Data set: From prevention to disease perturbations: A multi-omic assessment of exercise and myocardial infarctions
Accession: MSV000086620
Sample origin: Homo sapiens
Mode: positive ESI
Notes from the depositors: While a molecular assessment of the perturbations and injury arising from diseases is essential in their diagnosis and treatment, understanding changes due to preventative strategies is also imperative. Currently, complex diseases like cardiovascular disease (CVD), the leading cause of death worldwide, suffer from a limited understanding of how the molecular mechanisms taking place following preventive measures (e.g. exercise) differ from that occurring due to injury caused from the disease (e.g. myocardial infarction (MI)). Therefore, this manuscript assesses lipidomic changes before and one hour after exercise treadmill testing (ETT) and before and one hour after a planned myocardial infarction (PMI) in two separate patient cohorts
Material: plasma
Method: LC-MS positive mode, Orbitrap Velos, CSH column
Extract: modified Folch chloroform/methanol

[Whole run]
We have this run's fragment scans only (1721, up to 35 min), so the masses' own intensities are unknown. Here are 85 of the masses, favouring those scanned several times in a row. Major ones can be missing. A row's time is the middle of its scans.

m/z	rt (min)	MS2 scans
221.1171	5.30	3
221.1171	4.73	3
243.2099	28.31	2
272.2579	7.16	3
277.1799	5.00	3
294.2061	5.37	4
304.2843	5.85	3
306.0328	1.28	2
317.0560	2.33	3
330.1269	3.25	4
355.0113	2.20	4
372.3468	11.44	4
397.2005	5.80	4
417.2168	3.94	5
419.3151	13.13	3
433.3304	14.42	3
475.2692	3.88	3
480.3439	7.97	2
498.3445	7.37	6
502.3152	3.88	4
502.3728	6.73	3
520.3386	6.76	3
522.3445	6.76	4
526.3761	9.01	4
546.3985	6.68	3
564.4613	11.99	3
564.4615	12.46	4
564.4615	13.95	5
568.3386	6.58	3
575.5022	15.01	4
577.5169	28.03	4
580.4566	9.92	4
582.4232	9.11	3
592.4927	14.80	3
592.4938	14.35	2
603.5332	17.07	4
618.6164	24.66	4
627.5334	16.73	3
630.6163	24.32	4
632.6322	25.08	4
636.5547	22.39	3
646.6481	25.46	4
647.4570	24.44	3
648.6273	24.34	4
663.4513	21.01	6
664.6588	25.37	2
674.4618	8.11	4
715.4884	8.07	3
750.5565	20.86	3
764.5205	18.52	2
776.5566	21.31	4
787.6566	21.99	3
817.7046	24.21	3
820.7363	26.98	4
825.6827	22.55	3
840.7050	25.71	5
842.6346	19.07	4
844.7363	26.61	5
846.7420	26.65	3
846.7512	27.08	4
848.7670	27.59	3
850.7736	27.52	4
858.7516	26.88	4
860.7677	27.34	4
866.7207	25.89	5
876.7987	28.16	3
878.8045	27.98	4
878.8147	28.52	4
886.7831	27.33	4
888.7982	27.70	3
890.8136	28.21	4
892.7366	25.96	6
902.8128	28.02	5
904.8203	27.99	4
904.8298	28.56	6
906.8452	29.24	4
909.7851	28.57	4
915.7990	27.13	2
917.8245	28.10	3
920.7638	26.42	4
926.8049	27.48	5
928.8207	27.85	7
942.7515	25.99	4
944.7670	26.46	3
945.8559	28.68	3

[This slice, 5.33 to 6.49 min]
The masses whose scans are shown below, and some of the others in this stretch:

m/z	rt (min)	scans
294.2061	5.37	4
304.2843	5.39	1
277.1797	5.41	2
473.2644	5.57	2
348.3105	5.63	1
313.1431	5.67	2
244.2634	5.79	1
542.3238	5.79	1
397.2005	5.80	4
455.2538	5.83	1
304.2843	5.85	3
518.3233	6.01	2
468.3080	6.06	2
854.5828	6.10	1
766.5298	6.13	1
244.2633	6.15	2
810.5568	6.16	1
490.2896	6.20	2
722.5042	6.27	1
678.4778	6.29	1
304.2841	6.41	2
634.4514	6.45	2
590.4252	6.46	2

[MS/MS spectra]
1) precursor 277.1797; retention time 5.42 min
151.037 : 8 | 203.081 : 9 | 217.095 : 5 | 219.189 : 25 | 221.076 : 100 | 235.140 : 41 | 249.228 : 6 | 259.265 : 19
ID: The ion is C17H25O3+. A better scan would help confirm this. Much of the strong signal is not assigned to this ion.

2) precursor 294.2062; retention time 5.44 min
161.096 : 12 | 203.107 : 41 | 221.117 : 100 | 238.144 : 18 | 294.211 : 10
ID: Best ion formula, uncertain: C17H28NO3+. (p = 0.78).
Peak assignments:
- m/z 161.096 C11H13O+ loss of C6H15NO2
- m/z 221.117 C13H17O3+ loss of C4H11N
- m/z 238.144 C13H20NO3+ loss of C4H8

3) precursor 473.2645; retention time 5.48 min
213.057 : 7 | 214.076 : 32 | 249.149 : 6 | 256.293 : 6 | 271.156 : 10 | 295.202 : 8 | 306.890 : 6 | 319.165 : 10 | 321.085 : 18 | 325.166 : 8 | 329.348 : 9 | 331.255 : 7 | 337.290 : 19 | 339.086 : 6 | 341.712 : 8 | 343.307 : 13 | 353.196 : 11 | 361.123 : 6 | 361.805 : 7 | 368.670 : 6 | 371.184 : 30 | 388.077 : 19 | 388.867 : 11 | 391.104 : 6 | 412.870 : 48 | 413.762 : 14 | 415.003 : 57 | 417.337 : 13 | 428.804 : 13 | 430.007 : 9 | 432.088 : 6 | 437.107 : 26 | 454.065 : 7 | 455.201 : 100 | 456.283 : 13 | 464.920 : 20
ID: Best ion formula, uncertain: C26H37N2O6+. A better scan would help confirm this. Much of the strong signal is not assigned to this ion.

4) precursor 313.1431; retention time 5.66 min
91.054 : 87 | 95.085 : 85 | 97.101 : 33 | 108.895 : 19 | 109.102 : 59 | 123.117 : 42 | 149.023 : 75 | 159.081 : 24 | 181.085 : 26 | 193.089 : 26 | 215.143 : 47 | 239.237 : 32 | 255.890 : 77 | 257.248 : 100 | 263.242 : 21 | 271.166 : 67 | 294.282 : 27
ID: Best ion formula, uncertain: C19H21O4+. (p = 0.76).
Peak assignments:
- m/z 91.054 C7H7+
- m/z 95.085 C7H11+
- m/z 97.101 C7H13+
- m/z 109.102 C8H13+
- m/z 123.117 C9H15+ loss of C10H6O4
- m/z 149.023 C8H5O3+ loss of C11H16O
- m/z 159.081 C11H11O+ loss of C8H10O3
- m/z 215.143 C15H19O+ loss of C4H2O3

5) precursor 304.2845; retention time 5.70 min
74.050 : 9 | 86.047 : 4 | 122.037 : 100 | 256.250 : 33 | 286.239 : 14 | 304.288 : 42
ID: Best ion formula, uncertain: C17H38NO3+. A better scan would help confirm this.

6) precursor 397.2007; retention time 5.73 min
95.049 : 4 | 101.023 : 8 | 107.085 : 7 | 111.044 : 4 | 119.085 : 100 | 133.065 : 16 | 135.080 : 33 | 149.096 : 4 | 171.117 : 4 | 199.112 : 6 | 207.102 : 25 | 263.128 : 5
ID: Ion C24H29O5+, likely [M+H]+ of C24H28O5; structure open. (p = 0.72).
Peak assignments:
- m/z 95.049 C6H7O+
- m/z 101.023 C4H5O3+
- m/z 107.085 C8H11+
- m/z 111.044 C6H7O2+
- m/z 119.085 C9H11+
- m/z 133.065 C9H9O+
- m/z 135.080 C9H11O+
- m/z 149.096 C10H13O+
- m/z 171.117 C13H15+
- m/z 199.112 C14H15O+ loss of C10H14O4
- m/z 207.102 C12H15O3+ loss of C12H14O2
- m/z 263.128 C15H19O4+ loss of C9H10O

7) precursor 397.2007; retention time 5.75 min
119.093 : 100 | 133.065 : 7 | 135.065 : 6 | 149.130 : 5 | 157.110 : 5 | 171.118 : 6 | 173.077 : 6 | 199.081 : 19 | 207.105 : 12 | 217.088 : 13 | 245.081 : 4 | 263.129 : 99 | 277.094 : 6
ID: Best ion formula, uncertain: C24H29O5+. A better scan would help confirm this. Much of the strong signal is not assigned to this ion.

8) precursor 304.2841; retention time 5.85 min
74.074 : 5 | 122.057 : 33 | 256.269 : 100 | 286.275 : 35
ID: Best ion formula, uncertain: C17H38NO3+.

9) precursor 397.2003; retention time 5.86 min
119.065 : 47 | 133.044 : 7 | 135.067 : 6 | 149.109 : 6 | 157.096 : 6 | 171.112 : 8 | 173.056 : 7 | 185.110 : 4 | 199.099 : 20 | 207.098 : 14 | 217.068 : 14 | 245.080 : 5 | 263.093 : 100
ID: Best ion formula, uncertain: C24H29O5+. A better scan would help confirm this.

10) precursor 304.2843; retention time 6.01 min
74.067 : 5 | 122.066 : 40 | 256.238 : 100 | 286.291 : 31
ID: Best ion formula, uncertain: C17H38NO3+. A better scan would help confirm this.

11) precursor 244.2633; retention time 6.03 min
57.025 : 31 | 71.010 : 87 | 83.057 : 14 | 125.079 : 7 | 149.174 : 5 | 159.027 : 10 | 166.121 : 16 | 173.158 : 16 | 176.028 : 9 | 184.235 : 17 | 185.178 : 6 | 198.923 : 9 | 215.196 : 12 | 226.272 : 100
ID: The ion is C15H34NO+. A better scan would help confirm this. Much of the strong signal is not assigned to this ion.

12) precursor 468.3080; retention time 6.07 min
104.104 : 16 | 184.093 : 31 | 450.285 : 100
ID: The ion is C22H47NO7P+. A better scan would help confirm this. Much of the strong signal is not assigned to this ion.

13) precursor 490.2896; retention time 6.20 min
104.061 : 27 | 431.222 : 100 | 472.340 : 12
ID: The ion is C22H46NNaO7P+. A better scan would help confirm this. Much of the strong signal is not assigned to this ion.

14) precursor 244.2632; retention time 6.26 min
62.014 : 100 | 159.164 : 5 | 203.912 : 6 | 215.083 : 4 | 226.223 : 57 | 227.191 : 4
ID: The ion is C15H34NO+. A better scan would help confirm this.

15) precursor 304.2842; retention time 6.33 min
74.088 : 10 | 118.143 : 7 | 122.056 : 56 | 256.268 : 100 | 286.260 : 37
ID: Best ion formula, uncertain: C17H38NO3+. A better scan would help confirm this. Much of the strong signal is not assigned to this ion.

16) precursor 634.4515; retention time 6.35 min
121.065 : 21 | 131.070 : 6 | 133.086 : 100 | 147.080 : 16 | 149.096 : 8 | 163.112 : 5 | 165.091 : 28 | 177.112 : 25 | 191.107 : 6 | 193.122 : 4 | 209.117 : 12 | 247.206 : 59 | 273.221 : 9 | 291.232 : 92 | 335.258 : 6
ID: [M+NH4]+ of C33H60O10; best candidate, uncertain: Nonoxynol-9, CCCCCCCCCc1ccc(OCCOCCOCCOCCOCCOCCOCCOCCOCCO)cc1. (p = 0.53). Likely class: Phenol ethers.
Ranked candidates for C33H60O10 [M+NH4]+:
- Nonoxynol-9, CCCCCCCCCc1ccc(OCCOCCOCCOCCOCCOCCOCCOCCOCCO)cc1: 0.53
- CCC(C)CCC(CC)c1ccc(OCCOCCOCCOCCOCCOCCOCCOCCOCCO)cc1: 0.07
- CCC(C)CC(C)(CC)c1ccc(OCCOCCOCCOCCOCCOCCOCCOCCOCCO)cc1: 0.06
- CCCCCCC(C)(C)c1ccc(OCCOCCOCCOCCOCCOCCOCCOCCOCCO)cc1: 0.05
- not listed: 0.29
Peak assignments:
- m/z 121.065 C8H9O+
- m/z 131.070 C6H11O3+
- m/z 133.086 C6H13O3+
- m/z 147.080 C10H11O+
- m/z 149.096 C10H13O+
- m/z 163.112 C11H15O+
- m/z 165.091 C10H13O2+
- m/z 177.112 C8H17O4+
- m/z 191.107 C12H15O2+
- m/z 193.122 C12H17O2+
- m/z 209.117 C12H17O3+
- m/z 247.206 C17H27O+
- m/z 273.221 C19H29O+
- m/z 291.232 C19H31O2+
- m/z 335.258 C21H35O3+

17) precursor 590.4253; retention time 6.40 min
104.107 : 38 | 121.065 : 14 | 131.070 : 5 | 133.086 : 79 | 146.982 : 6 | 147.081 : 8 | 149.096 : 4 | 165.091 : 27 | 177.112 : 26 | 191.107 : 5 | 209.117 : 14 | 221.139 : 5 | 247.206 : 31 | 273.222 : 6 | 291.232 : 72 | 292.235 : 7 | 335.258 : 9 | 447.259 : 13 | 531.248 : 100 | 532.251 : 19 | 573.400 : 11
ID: The ion is C31H60NO9+. (p = 0.98). Likely class: Phenol ethers.
Peak assignments:
- m/z 121.065 C8H9O+
- m/z 131.070 C6H11O3+
- m/z 147.081 C10H11O+
- m/z 149.096 C10H13O+
- m/z 165.091 C10H13O2+
- m/z 191.107 C12H15O2+
- m/z 209.117 C12H17O3+
- m/z 247.206 C17H27O+
- m/z 273.222 C19H29O+
- m/z 291.232 C19H31O2+
- m/z 447.259 C22H39O9+ loss of C9H21N
- m/z 573.400 C31H57O9+ loss of NH3

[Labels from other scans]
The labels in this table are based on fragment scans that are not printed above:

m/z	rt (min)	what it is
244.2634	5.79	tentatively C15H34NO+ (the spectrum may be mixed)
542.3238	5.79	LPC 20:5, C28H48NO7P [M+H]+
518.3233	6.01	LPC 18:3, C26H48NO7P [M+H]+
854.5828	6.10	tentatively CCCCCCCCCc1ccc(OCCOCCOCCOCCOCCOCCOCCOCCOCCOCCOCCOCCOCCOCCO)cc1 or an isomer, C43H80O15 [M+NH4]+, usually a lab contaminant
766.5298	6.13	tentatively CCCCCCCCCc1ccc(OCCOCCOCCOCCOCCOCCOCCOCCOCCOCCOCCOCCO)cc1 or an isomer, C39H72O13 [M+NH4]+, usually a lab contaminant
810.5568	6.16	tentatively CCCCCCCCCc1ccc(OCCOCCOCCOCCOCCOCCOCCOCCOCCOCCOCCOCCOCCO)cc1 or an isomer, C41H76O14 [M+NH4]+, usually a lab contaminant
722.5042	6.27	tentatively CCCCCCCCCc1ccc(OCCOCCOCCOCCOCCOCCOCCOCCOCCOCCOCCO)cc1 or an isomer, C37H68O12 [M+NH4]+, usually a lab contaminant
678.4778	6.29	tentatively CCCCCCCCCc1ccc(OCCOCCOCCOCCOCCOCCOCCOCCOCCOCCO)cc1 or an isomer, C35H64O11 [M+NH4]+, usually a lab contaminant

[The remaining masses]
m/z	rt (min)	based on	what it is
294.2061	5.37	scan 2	tentatively C17H28NO3+
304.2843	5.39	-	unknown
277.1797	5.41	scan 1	probably C17H25O3+ (the spectrum may be mixed)
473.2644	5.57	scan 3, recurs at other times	tentatively C26H37N2O6+ (the spectrum may be mixed) (perhaps background, or a peak's tail)
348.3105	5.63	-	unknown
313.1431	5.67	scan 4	tentatively C19H21O4+
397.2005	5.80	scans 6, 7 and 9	probably C24H28O5 [M+H]+
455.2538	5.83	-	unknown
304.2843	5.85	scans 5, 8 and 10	tentatively C17H38NO3+
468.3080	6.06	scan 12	probably C22H47NO7P+ (the spectrum may be mixed)
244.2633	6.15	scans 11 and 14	probably C15H34NO+ (the spectrum may be mixed)
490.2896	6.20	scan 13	probably C22H46NNaO7P+ (the spectrum may be mixed)
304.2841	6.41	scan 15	tentatively C17H38NO3+ (the spectrum may be mixed)
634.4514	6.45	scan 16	tentatively Nonoxynol-9, C33H60O10 [M+NH4]+, usually a lab contaminant
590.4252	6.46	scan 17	C31H60NO9+, in a PEG-type series, so probably a contaminant